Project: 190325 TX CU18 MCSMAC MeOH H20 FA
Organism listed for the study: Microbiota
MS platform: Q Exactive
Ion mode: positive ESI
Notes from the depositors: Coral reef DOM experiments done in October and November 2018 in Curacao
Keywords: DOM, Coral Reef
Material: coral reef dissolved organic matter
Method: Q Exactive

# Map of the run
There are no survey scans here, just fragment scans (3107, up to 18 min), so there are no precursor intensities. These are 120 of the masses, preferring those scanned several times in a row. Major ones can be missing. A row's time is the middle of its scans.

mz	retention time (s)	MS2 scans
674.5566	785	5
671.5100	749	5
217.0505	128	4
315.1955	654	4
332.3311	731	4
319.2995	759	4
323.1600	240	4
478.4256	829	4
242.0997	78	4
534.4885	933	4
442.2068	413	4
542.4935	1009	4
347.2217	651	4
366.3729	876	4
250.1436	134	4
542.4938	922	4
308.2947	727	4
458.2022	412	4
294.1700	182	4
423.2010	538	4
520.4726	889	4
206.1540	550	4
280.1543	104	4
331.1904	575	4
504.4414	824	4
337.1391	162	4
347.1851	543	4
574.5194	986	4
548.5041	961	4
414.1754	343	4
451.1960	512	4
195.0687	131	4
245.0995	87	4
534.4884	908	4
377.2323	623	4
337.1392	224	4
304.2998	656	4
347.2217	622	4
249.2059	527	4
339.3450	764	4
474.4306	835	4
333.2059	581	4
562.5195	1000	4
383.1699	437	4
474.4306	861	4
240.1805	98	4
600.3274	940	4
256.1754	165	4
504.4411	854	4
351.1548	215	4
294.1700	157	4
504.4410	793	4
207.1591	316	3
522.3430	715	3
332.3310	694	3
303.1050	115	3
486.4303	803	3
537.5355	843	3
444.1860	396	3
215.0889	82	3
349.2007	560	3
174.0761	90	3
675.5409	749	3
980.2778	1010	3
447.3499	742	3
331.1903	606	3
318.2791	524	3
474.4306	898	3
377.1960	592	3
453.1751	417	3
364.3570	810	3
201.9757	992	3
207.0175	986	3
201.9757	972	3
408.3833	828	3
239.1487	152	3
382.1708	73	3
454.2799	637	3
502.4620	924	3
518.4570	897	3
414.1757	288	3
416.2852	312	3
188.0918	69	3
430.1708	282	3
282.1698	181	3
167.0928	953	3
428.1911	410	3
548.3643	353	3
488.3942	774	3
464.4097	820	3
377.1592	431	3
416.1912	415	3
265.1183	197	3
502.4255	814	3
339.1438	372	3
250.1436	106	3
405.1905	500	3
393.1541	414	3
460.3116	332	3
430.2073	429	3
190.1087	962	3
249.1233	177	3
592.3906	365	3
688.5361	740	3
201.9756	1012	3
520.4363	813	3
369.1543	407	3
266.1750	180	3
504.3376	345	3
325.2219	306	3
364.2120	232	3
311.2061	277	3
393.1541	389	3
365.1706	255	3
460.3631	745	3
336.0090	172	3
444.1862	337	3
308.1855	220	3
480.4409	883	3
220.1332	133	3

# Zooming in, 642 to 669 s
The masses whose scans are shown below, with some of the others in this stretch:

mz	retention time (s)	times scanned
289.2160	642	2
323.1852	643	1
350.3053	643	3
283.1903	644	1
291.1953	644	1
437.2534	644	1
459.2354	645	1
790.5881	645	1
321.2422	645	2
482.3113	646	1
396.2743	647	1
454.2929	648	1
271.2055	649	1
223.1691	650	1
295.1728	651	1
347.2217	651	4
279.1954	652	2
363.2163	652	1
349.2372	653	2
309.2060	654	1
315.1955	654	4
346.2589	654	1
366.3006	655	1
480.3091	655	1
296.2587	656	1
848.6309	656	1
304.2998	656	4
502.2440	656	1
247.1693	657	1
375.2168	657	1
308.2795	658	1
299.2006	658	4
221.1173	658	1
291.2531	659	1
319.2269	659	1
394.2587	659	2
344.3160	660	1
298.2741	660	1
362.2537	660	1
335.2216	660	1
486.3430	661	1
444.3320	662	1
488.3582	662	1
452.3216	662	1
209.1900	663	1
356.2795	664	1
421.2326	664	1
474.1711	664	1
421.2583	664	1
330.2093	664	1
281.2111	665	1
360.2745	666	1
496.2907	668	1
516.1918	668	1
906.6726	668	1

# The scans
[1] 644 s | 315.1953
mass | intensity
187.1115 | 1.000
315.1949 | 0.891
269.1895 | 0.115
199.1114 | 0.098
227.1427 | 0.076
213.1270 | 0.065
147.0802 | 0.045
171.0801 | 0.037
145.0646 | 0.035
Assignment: Composition C20H27O3+; not identified further. Likely class: Prenol lipids.
Annotated peaks: 315.1949 = C20H27O3+ (precursor); 227.1427 = C16H19O+ loss of C4H8O2; 213.1270 = C15H17O+; 199.1114 = C14H15O+; 187.1115 = C13H15O+; 147.0802 = C10H11O+

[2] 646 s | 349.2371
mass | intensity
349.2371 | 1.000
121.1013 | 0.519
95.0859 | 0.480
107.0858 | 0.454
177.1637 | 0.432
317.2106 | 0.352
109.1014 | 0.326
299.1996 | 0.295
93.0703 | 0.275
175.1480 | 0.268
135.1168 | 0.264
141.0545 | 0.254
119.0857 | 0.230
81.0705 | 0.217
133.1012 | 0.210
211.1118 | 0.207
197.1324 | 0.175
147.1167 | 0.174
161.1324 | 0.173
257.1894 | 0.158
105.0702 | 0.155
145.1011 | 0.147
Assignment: Composition C21H33O4+; not identified further.
Annotated peaks: 349.2371 = C21H33O4+ (precursor); 177.1637 = C13H21+; 175.1480 = C13H19+; 161.1324 = C12H17+; 147.1167 = C11H15+; 145.1011 = C11H13+; 141.0545 = C7H9O3+; 135.1168 = C10H15+; 133.1012 = C10H13+; 121.1013 = C9H13+; 119.0857 = C9H11+; 109.1014 = C8H13+; 107.0858 = C8H11+; 105.0702 = C8H9+; 95.0859 = C7H11+; 93.0703 = C7H9+; 81.0705 = C6H9+

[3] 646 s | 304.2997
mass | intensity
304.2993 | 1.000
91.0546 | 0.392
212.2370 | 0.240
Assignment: [M]+ of C21H38N: Benzododecinium, CCCCCCCCCCCC[N+](C)(C)Cc1ccccc1, or an isomer much like it. Likely class: Benzene and substituted derivatives.
Annotated peaks: 304.2993 = C21H38N+ (precursor); 212.2370 = C14H30N+ loss of C7H8; 91.0546 = C7H7+

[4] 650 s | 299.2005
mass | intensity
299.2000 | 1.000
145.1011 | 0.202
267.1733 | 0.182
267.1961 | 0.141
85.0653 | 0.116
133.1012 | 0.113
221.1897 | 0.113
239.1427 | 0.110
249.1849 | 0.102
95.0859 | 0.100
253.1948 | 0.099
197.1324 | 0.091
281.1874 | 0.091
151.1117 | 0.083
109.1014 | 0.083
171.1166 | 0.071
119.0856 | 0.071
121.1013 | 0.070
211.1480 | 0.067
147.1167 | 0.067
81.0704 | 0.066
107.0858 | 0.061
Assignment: Composition C20H27O2+; not identified further.
Annotated peaks: 299.2000 = C20H27O2+ (precursor); 253.1948 = C19H25+ loss of CH2O2; 249.1849 = C16H25O2+ loss of C4H2; 239.1427 = C17H19O+ loss of C3H8O; 211.1480 = C16H19+ loss of C4H8O2; 197.1324 = C15H17+; 171.1166 = C13H15+; 151.1117 = C10H15O+; 147.1167 = C11H15+; 145.1011 = C11H13+; 133.1012 = C10H13+; 121.1013 = C9H13+; 119.0856 = C9H11+; 109.1014 = C8H13+; 107.0858 = C8H11+; 95.0859 = C7H11+; 85.0653 = C5H9O+; 81.0704 = C6H9+

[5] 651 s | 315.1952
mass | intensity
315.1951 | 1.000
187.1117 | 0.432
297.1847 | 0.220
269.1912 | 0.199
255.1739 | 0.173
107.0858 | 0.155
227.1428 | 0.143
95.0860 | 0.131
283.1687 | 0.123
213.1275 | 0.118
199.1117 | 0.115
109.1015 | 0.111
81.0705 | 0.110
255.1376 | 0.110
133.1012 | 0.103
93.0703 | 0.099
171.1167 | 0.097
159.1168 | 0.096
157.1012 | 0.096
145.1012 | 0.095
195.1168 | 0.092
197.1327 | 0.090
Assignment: Composition C20H27O3+; not identified further.
Annotated peaks: 315.1951 = C20H27O3+ (precursor); 297.1847 = C20H25O2+ loss of H2O; 269.1912 = C19H25O+ loss of CH2O2; 255.1376 = C17H19O2+ loss of C3H8O; 227.1428 = C16H19O+ loss of C4H8O2; 213.1275 = C15H17O+; 199.1117 = C14H15O+; 197.1327 = C15H17+; 195.1168 = C15H15+; 187.1117 = C13H15O+; 171.1167 = C13H15+; 159.1168 = C12H15+; 157.1012 = C12H13+; 145.1012 = C11H13+; 133.1012 = C10H13+; 109.1015 = C8H13+; 107.0858 = C8H11+; 95.0860 = C7H11+; 93.0703 = C7H9+; 81.0705 = C6H9+

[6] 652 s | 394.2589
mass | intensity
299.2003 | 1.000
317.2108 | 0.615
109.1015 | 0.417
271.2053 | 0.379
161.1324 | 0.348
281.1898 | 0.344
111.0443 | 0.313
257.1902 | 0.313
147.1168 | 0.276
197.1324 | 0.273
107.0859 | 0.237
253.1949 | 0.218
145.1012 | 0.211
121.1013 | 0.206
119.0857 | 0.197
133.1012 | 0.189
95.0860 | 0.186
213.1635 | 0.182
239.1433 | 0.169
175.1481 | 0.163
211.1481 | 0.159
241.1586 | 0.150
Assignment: C22H36NO5+; most likely C22H32O5 as [M+NH4]+. No structure assigned.
Annotated peaks: 299.2003 = C20H27O2+; 281.1898 = C20H25O+; 271.2053 = C19H27O+; 257.1902 = C18H25O+; 253.1949 = C19H25+; 213.1635 = C16H21+; 211.1481 = C16H19+; 197.1324 = C15H17+; 175.1481 = C13H19+; 161.1324 = C12H17+; 147.1168 = C11H15+; 145.1012 = C11H13+; 133.1012 = C10H13+; 121.1013 = C9H13+; 119.0857 = C9H11+; 111.0443 = C6H7O2+; 109.1015 = C8H13+; 107.0859 = C8H11+; 95.0860 = C7H11+

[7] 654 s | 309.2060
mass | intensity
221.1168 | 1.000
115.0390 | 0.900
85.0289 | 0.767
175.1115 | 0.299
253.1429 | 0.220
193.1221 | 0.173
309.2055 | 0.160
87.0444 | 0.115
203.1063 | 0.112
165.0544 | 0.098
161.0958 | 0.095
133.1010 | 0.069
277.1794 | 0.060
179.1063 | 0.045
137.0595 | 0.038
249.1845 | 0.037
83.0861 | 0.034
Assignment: C18H29O4+; most likely C18H28O4 as [M+H]+. No structure assigned.
Annotated peaks: 309.2055 = C18H29O4+ (precursor); 221.1168 = C13H17O3+ loss of C5H12O; 193.1221 = C12H17O2+; 179.1063 = C11H15O2+; 175.1115 = C12H15O+; 165.0544 = C9H9O3+; 161.0958 = C11H13O+; 133.1010 = C10H13+; 115.0390 = C5H7O3+; 87.0444 = C4H7O2+; 85.0289 = C4H5O2+

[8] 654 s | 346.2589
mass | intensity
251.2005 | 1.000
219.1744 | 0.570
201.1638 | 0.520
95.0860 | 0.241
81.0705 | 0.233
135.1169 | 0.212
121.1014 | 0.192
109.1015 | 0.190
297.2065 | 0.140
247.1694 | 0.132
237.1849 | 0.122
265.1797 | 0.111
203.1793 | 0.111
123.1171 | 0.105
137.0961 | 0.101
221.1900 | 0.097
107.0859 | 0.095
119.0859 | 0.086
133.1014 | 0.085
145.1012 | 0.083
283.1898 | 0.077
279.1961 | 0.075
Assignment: Composition C18H36NO5+; not identified further.
Annotated peaks: 297.2065 = C17H29O4+; 279.1961 = C17H27O3+; 265.1797 = C16H25O3+; 251.2005 = C16H27O2+; 247.1694 = C16H23O2+; 237.1849 = C15H25O2+; 221.1900 = C15H25O+; 219.1744 = C15H23O+; 203.1793 = C15H23+; 201.1638 = C15H21+; 145.1012 = C11H13+; 137.0961 = C9H13O+; 135.1169 = C10H15+; 133.1014 = C10H13+; 123.1171 = C9H15+; 121.1014 = C9H13+; 119.0859 = C9H11+; 109.1015 = C8H13+; 107.0859 = C8H11+; 95.0860 = C7H11+; 81.0705 = C6H9+

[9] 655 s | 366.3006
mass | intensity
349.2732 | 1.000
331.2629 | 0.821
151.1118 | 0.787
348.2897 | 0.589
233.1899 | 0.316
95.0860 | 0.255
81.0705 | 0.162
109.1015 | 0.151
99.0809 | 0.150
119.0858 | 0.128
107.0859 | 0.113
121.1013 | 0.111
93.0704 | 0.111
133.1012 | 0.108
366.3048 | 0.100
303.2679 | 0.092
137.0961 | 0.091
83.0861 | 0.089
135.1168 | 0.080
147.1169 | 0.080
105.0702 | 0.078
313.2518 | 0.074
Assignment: Composition C22H40NO3+; not identified further.
Annotated peaks: 366.3048 = C22H40NO3+ (precursor); 348.2897 = C22H38NO2+ loss of H2O; 331.2629 = C22H35O2+ loss of H2O + NH3; 233.1899 = C16H25O+; 151.1118 = C10H15O+; 147.1169 = C11H15+; 137.0961 = C9H13O+; 135.1168 = C10H15+; 133.1012 = C10H13+; 121.1013 = C9H13+; 119.0858 = C9H11+; 109.1015 = C8H13+; 107.0859 = C8H11+; 105.0702 = C8H9+; 99.0809 = C6H11O+; 95.0860 = C7H11+; 93.0704 = C7H9+; 83.0861 = C6H11+; 81.0705 = C6H9+

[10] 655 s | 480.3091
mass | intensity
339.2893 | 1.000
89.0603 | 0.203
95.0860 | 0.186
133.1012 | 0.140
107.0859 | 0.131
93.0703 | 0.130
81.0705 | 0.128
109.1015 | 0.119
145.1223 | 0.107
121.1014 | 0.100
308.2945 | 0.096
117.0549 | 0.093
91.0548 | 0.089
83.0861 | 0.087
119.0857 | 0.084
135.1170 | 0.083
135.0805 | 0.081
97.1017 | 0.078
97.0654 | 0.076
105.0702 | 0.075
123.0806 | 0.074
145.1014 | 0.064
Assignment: LPE 18:1, C23H46NO7P, [M+H]+; lysophosphatidylethanolamine by its class-specific fragments.
Annotated peaks: 339.2893 = C21H39O3+; 308.2945 = C20H38NO+; 145.1223 = C8H17O2+; 145.1014 = C11H13+; 135.1170 = C10H15+; 135.0805 = C9H11O+; 133.1012 = C10H13+; 123.0806 = C8H11O+; 121.1014 = C9H13+; 119.0857 = C9H11+; 117.0549 = C5H9O3+; 109.1015 = C8H13+; 107.0859 = C8H11+; 105.0702 = C8H9+; 97.1017 = C7H13+; 97.0654 = C6H9O+; 95.0860 = C7H11+; 93.0703 = C7H9+; 91.0548 = C7H7+; 89.0603 = C4H9O2+; 83.0861 = C6H11+; 81.0705 = C6H9+

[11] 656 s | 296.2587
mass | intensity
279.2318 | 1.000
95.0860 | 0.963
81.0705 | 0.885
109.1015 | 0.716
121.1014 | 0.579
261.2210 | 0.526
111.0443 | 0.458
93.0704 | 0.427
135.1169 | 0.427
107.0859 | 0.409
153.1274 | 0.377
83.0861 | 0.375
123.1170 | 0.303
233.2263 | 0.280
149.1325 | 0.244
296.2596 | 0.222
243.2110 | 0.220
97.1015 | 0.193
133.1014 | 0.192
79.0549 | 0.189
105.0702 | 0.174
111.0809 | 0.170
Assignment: Composition C18H34NO2+; not identified further.
Annotated peaks: 296.2596 = C18H34NO2+ (precursor); 279.2318 = C18H31O2+ loss of NH3; 261.2210 = C18H29O+ loss of H2O + NH3; 243.2110 = C18H27+ loss of 2 H2O + NH3; 233.2263 = C17H29+ loss of CH5NO2; 153.1274 = C10H17O+; 149.1325 = C11H17+; 135.1169 = C10H15+; 133.1014 = C10H13+; 123.1170 = C9H15+; 121.1014 = C9H13+; 111.0809 = C7H11O+; 111.0443 = C6H7O2+; 109.1015 = C8H13+; 107.0859 = C8H11+; 105.0702 = C8H9+; 97.1015 = C7H13+; 95.0860 = C7H11+; 93.0704 = C7H9+; 83.0861 = C6H11+; 81.0705 = C6H9+; 79.0549 = C6H7+

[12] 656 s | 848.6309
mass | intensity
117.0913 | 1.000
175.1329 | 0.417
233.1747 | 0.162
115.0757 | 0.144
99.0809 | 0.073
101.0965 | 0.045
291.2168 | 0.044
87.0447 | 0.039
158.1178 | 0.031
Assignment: [M+NH4]+ of C42H86O15, probably CC(O)COC(C)COC(C)COC(C)COC(C)COC(C)COC(C)COC(C)COC(C)COC(C)COC(C)COC(C)COC(C)COC(C)CO. Likely class: Organooxygen compounds.
Annotated peaks: 291.2168 = C15H31O5+; 233.1747 = C12H25O4+; 175.1329 = C9H19O3+; 117.0913 = C6H13O2+; 115.0757 = C6H11O2+; 101.0965 = C6H13O+; 99.0809 = C6H11O+
Candidates for C42H86O15 [M+NH4]+, with the chance of each: CC(O)COC(C)COC(C)COC(C)COC(C)COC(C)COC(C)COC(C)COC(C)COC(C)COC(C)COC(C)COC(C)COC(C)CO 0.78; none of these 0.22

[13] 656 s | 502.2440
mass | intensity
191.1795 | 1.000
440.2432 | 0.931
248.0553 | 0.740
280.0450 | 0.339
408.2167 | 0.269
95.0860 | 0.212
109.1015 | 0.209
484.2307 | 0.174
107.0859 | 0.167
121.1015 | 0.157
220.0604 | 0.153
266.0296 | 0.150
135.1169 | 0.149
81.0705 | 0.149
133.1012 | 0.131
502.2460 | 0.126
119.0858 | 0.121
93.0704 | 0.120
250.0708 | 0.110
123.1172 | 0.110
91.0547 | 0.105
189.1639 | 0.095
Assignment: Composition C27H36NO8+; not identified further.
Annotated peaks: 502.2460 = C27H36NO8+ (precursor); 440.2432 = C26H34NO5+ loss of CH2O3; 408.2167 = C25H30NO4+ loss of C2H6O4; 280.0450 = C12H10NO7+; 266.0296 = C11H8NO7+; 250.0708 = C12H12NO5+; 248.0553 = C12H10NO5+; 220.0604 = C11H10NO4+; 191.1795 = C14H23+; 189.1639 = C14H21+; 135.1169 = C10H15+; 133.1012 = C10H13+; 123.1172 = C9H15+; 121.1015 = C9H13+; 119.0858 = C9H11+; 109.1015 = C8H13+; 107.0859 = C8H11+; 95.0860 = C7H11+; 93.0704 = C7H9+; 91.0547 = C7H7+; 81.0705 = C6H9+

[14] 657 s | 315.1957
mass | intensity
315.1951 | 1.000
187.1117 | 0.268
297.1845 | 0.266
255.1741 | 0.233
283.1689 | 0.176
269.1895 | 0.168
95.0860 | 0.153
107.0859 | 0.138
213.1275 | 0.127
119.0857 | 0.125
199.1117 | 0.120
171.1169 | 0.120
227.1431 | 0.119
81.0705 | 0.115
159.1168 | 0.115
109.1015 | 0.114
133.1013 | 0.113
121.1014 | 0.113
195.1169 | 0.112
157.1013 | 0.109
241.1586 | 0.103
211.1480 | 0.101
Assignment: Composition C20H27O3+; not identified further. Likely class: Prenol lipids.
Annotated peaks: 315.1951 = C20H27O3+ (precursor); 255.1741 = C18H23O+ loss of C2H4O2; 241.1586 = C17H21O+ loss of C3H6O2; 227.1431 = C16H19O+ loss of C4H8O2; 213.1275 = C15H17O+; 211.1480 = C16H19+; 199.1117 = C14H15O+; 195.1169 = C15H15+; 187.1117 = C13H15O+; 171.1169 = C13H15+; 159.1168 = C12H15+; 157.1013 = C12H13+; 133.1013 = C10H13+; 121.1014 = C9H13+; 119.0857 = C9H11+; 109.1015 = C8H13+; 107.0859 = C8H11+; 95.0860 = C7H11+; 81.0705 = C6H9+

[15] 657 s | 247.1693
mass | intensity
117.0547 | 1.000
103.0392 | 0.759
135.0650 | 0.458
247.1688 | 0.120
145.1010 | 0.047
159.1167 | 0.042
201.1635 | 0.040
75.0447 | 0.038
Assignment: Ion formula probably C16H23O2+. This spectrum alone may not be enough to confirm it. Much of the strong signal is not assigned to this ion.

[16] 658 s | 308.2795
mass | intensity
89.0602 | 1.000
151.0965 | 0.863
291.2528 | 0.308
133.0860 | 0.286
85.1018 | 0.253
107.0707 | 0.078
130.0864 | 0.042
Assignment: Tentatively 2-[2-(2-decoxyethoxy)ethoxy]ethanol, CCCCCCCCCCOCCOCCOCCO or a related isomer (C16H34O4, [M+NH4]+). Likely class: Organooxygen compounds.
Annotated peaks: 291.2528 = C16H35O4+ loss of NH3; 151.0965 = C6H15O4+; 107.0707 = C4H11O3+; 85.1018 = C6H13+

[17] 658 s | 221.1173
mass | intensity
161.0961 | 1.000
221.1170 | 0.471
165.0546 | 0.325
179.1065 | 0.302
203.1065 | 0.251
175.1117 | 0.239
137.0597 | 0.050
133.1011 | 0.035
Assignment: Composition C13H17O3+; not identified further.
Annotated peaks: 221.1170 = C13H17O3+ (precursor); 203.1065 = C13H15O2+ loss of H2O; 179.1065 = C11H15O2+ loss of C2H2O; 175.1117 = C12H15O+ loss of CH2O2; 165.0546 = C9H9O3+ loss of C4H8; 161.0961 = C11H13O+ loss of C2H4O2; 137.0597 = C8H9O2+ loss of C5H8O

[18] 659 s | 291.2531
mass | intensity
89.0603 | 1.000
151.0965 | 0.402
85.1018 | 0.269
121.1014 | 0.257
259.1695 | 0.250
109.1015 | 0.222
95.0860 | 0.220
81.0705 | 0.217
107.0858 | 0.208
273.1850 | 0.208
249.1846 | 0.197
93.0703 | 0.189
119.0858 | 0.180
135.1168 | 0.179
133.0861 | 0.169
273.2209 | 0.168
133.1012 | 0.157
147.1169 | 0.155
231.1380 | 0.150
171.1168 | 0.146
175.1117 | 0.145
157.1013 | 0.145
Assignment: Appears at about the same time as scan 16, and together they fit one molecule, C16H34O4, as [M+NH4]+ there and [M+H]+ here. The ion is then C16H35O4+.
Annotated peaks: 151.0965 = C6H15O4+; 147.1169 = C11H15+; 135.1168 = C10H15+; 133.1012 = C10H13+; 121.1014 = C9H13+; 119.0858 = C9H11+; 109.1015 = C8H13+; 107.0858 = C8H11+; 95.0860 = C7H11+; 93.0703 = C7H9+; 85.1018 = C6H13+; 81.0705 = C6H9+
Candidates for C16H34O4 [M+H]+, with the chance of each: 2-[2-(2-decoxyethoxy)ethoxy]ethanol, CCCCCCCCCCOCCOCCOCCO 0.15; 2-[2-[2-(3-methylnonoxy)ethoxy]ethoxy]ethanol, CCCCCCC(C)CCOCCOCCOCCO 0.03; none of these 0.82

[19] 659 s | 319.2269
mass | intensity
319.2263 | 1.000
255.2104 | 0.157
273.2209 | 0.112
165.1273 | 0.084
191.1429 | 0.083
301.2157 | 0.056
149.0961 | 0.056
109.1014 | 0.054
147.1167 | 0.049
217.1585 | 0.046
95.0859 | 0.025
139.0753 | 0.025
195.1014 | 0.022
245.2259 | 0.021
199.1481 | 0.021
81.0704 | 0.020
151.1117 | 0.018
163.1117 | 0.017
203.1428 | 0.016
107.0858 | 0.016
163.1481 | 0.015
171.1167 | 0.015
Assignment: C20H31O3+; most likely C20H30O3 as [M+H]+. No structure assigned.
Annotated peaks: 319.2263 = C20H31O3+ (precursor); 255.2104 = C19H27+ loss of CH2O2 + H2O; 217.1585 = C15H21O+; 203.1428 = C14H19O+; 199.1481 = C15H19+; 195.1014 = C11H15O3+; 191.1429 = C13H19O+; 171.1167 = C13H15+; 165.1273 = C11H17O+; 163.1481 = C12H19+; 163.1117 = C11H15O+; 151.1117 = C10H15O+; 149.0961 = C10H13O+; 147.1167 = C11H15+; 139.0753 = C8H11O2+; 109.1014 = C8H13+; 107.0858 = C8H11+; 95.0859 = C7H11+; 81.0704 = C6H9+

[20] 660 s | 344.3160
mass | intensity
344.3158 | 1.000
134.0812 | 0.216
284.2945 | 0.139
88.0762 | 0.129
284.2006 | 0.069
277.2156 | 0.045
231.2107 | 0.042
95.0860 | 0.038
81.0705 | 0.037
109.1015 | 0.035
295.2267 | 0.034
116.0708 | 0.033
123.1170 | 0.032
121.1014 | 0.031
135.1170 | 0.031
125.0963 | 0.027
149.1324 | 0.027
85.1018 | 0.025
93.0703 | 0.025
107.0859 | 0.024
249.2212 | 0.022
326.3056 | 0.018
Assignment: C20H42NO3+; most likely C20H41NO3 as [M+H]+. No structure assigned.
Annotated peaks: 344.3158 = C20H42NO3+ (precursor); 326.3056 = C20H40NO2+ loss of H2O; 284.2945 = C18H38NO+ loss of C2H4O2; 249.2212 = C17H29O+; 231.2107 = C17H27+; 149.1324 = C11H17+; 135.1170 = C10H15+; 134.0812 = C5H12NO3+; 125.0963 = C8H13O+; 123.1170 = C9H15+; 121.1014 = C9H13+; 116.0708 = C5H10NO2+; 109.1015 = C8H13+; 107.0859 = C8H11+; 95.0860 = C7H11+; 93.0703 = C7H9+; 88.0762 = C4H10NO+; 85.1018 = C6H13+; 81.0705 = C6H9+

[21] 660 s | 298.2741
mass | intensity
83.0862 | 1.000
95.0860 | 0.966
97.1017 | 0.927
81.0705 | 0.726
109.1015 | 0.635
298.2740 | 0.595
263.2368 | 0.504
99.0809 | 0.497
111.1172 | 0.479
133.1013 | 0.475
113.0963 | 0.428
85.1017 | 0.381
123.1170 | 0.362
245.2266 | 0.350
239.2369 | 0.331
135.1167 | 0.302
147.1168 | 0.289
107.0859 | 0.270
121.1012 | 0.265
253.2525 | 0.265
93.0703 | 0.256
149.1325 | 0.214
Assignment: Composition C18H36NO2+; not identified further.
Annotated peaks: 298.2740 = C18H36NO2+ (precursor); 263.2368 = C18H31O+ loss of H2O + NH3; 253.2525 = C17H33O+ loss of CH3NO; 245.2266 = C18H29+ loss of 2 H2O + NH3; 239.2369 = C16H31O+ loss of C2H5NO; 149.1325 = C11H17+; 147.1168 = C11H15+; 135.1167 = C10H15+; 133.1013 = C10H13+; 123.1170 = C9H15+; 121.1012 = C9H13+; 113.0963 = C7H13O+; 111.1172 = C8H15+; 109.1015 = C8H13+; 107.0859 = C8H11+; 99.0809 = C6H11O+; 97.1017 = C7H13+; 95.0860 = C7H11+; 93.0703 = C7H9+; 85.1017 = C6H13+; 83.0862 = C6H11+; 81.0705 = C6H9+

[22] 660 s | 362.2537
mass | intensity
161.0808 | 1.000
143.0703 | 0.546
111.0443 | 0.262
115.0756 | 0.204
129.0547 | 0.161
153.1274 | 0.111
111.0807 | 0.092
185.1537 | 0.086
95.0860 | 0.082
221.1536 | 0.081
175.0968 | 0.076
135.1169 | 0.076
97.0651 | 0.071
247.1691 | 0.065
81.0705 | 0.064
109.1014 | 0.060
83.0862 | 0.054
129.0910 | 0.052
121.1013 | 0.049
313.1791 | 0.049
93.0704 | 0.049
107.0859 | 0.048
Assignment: C18H36NO6+; most likely C18H32O6 as [M+NH4]+. No structure assigned.
Annotated peaks: 247.1691 = C16H23O2+; 185.1537 = C11H21O2+; 175.0968 = C8H15O4+; 161.0808 = C7H13O4+; 153.1274 = C10H17O+; 143.0703 = C7H11O3+; 135.1169 = C10H15+; 129.0910 = C7H13O2+; 129.0547 = C6H9O3+; 121.1013 = C9H13+; 115.0756 = C6H11O2+; 111.0807 = C7H11O+; 111.0443 = C6H7O2+; 109.1014 = C8H13+; 107.0859 = C8H11+; 97.0651 = C6H9O+; 95.0860 = C7H11+; 93.0704 = C7H9+; 83.0862 = C6H11+; 81.0705 = C6H9+

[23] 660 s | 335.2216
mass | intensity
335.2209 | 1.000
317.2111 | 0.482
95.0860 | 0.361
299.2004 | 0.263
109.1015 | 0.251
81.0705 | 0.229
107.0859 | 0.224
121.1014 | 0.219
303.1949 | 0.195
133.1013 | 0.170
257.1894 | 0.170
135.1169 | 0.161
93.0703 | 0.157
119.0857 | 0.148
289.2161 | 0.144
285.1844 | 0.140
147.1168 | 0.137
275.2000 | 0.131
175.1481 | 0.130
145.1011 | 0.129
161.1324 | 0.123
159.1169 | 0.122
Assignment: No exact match. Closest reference: a known compound, CC1=C(CCC(C)CC(=O)O)C2(C)CCCC(C)(C)C2C(=O)C1 ([M+H]+ 321.2424), shifted by +13.9793 (+O -H2). Ion C20H31O4+, neutral C20H30O4. The scaffold is a hypothesis.
Annotated peaks: 335.2209 = C20H31O4+ (precursor); 317.2111 = C20H29O3+ loss of H2O; 299.2004 = C20H27O2+ loss of 2 H2O; 289.2161 = C19H29O2+ loss of CH2O2; 175.1481 = C13H19+; 161.1324 = C12H17+; 159.1169 = C12H15+; 147.1168 = C11H15+; 145.1011 = C11H13+; 135.1169 = C10H15+; 133.1013 = C10H13+; 121.1014 = C9H13+; 119.0857 = C9H11+; 109.1015 = C8H13+; 107.0859 = C8H11+; 95.0860 = C7H11+; 93.0703 = C7H9+; 81.0705 = C6H9+

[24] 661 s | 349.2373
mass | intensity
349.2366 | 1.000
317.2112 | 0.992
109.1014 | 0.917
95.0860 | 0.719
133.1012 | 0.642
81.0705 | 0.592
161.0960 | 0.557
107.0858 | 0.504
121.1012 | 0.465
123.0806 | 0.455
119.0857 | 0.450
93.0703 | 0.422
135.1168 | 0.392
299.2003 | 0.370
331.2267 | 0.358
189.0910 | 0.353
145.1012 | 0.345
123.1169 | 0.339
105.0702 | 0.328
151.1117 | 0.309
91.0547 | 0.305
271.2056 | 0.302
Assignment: Composition C21H33O4+; not identified further.
Annotated peaks: 349.2366 = C21H33O4+ (precursor); 331.2267 = C21H31O3+ loss of H2O; 317.2112 = C20H29O3+ loss of CH4O; 299.2003 = C20H27O2+; 271.2056 = C19H27O+ loss of C2H6O3; 189.0910 = C12H13O2+; 161.0960 = C11H13O+; 151.1117 = C10H15O+; 145.1012 = C11H13+; 135.1168 = C10H15+; 133.1012 = C10H13+; 123.1169 = C9H15+; 123.0806 = C8H11O+; 121.1012 = C9H13+; 119.0857 = C9H11+; 109.1014 = C8H13+; 107.0858 = C8H11+; 105.0702 = C8H9+; 95.0860 = C7H11+; 93.0703 = C7H9+; 91.0547 = C7H7+; 81.0705 = C6H9+

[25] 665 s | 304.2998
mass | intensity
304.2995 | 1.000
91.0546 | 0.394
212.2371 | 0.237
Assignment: [M]+ of C21H38N: Benzododecinium, CCCCCCCCCCCC[N+](C)(C)Cc1ccccc1, or an isomer much like it. Likely class: Benzene and substituted derivatives.
Annotated peaks: 304.2995 = C21H38N+ (precursor); 212.2371 = C14H30N+ loss of C7H8; 91.0546 = C7H7+

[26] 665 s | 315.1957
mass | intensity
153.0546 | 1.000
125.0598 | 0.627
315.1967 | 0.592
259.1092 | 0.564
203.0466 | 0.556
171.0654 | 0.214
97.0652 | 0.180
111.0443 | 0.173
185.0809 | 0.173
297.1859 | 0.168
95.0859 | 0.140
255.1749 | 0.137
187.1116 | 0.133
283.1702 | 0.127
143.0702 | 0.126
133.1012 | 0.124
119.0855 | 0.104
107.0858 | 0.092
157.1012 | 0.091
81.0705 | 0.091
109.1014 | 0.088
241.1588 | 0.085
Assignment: Composition C20H27O3+; not identified further.
Annotated peaks: 315.1967 = C20H27O3+ (precursor); 297.1859 = C20H25O2+ loss of H2O; 283.1702 = C19H23O2+ loss of CH4O; 255.1749 = C18H23O+ loss of C2H4O2; 241.1588 = C17H21O+ loss of C3H6O2; 187.1116 = C13H15O+; 157.1012 = C12H13+; 153.0546 = C8H9O3+; 143.0702 = C7H11O3+; 133.1012 = C10H13+; 125.0598 = C7H9O2+; 119.0855 = C9H11+; 111.0443 = C6H7O2+; 109.1014 = C8H13+; 107.0858 = C8H11+; 97.0652 = C6H9O+; 95.0859 = C7H11+; 81.0705 = C6H9+

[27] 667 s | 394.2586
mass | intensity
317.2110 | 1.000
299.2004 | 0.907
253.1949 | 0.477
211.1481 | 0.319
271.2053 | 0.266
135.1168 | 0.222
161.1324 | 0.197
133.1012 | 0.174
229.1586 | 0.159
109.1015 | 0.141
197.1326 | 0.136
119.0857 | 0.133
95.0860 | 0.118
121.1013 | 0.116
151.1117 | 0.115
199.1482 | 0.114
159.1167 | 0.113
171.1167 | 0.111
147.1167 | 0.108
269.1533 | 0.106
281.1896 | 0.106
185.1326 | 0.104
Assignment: C22H36NO5+; most likely C22H32O5 as [M+NH4]+. No structure assigned. Likely class: Prenol lipids.
Annotated peaks: 317.2110 = C20H29O3+ loss of C2H7NO2; 299.2004 = C20H27O2+; 271.2053 = C19H27O+; 253.1949 = C19H25+; 229.1586 = C16H21O+; 211.1481 = C16H19+; 199.1482 = C15H19+; 197.1326 = C15H17+; 185.1326 = C14H17+; 171.1167 = C13H15+; 161.1324 = C12H17+; 159.1167 = C12H15+; 151.1117 = C10H15O+; 147.1167 = C11H15+; 135.1168 = C10H15+; 133.1012 = C10H13+; 121.1013 = C9H13+; 119.0857 = C9H11+; 109.1015 = C8H13+; 95.0860 = C7H11+

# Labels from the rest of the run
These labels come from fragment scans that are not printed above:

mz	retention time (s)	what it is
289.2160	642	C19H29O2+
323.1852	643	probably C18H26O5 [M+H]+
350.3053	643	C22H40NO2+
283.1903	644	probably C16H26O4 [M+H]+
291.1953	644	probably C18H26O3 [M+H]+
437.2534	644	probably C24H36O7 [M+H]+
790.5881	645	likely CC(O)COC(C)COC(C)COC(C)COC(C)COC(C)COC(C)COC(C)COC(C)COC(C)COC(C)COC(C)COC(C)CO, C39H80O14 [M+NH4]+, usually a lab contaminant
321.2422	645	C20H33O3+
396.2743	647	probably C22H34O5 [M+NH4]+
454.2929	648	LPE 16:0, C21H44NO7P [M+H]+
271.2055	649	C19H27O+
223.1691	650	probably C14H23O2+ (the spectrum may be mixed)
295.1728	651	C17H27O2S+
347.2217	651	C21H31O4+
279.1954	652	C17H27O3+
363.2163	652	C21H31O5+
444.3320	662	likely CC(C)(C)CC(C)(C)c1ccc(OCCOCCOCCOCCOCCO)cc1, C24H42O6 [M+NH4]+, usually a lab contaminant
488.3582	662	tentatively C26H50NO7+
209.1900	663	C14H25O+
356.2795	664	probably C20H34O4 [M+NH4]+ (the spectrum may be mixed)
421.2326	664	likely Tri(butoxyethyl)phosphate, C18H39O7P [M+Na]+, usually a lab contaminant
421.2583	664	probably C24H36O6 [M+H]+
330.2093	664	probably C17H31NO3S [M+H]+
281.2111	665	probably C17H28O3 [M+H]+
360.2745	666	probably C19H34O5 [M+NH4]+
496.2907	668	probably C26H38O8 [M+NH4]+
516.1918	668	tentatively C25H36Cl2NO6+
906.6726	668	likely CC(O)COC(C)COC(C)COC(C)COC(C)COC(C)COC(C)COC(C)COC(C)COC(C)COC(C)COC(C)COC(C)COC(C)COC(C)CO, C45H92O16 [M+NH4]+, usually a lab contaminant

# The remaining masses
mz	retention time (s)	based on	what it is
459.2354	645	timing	probably [M+Na]+ of the molecule that gives 437.2534 (C24H36O7)
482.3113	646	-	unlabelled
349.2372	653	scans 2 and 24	C21H33O4+
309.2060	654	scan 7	probably C18H28O4 [M+H]+
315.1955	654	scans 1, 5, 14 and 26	C20H27O3+
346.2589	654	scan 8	C18H36NO5+
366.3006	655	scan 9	C22H40NO3+
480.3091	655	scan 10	LPE 18:1, C23H46NO7P [M+H]+
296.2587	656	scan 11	C18H34NO2+
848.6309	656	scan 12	likely CC(O)COC(C)COC(C)COC(C)COC(C)COC(C)COC(C)COC(C)COC(C)COC(C)COC(C)COC(C)COC(C)COC(C)CO, C42H86O15 [M+NH4]+, usually a lab contaminant
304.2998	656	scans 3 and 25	Benzododecinium or an isomer, C21H38N [M]+, usually a lab contaminant
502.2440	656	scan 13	C27H36NO8+
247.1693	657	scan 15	tentatively C16H23O2+ (the spectrum may be mixed)
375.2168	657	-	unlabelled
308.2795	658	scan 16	tentatively 2-[2-(2-decoxyethoxy)ethoxy]ethanol or an isomer, C16H34O4 [M+NH4]+, usually a lab contaminant
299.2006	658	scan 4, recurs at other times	C20H27O2+ (perhaps background, or a peak's tail)
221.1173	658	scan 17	C13H17O3+
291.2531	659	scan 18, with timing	probably [M+H]+ of the molecule that gives 308.2795 (tentatively 2-[2-(2-decoxyethoxy)ethoxy]ethanol or an isomer), usually a lab contaminant
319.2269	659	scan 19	probably C20H30O3 [M+H]+
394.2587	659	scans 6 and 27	probably C22H32O5 [M+NH4]+
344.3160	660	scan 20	probably C20H41NO3 [M+H]+
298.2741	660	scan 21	C18H36NO2+
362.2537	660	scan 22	probably C18H32O6 [M+NH4]+
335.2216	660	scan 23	probably C20H30O4 [M+H]+
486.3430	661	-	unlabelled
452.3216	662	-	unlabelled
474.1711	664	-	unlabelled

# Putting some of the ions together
- At 644 s, 2 masses probably come from one molecule, C24H36O7: 437.2534 [M+H]+ and 459.2354 [M+Na]+.
- At 658 s, 2 masses probably come from one molecule, tentatively 2-[2-(2-decoxyethoxy)ethoxy]ethanol or an isomer (C16H34O4), usually a lab contaminant: 308.2795 [M+NH4]+ and 291.2531 [M+H]+.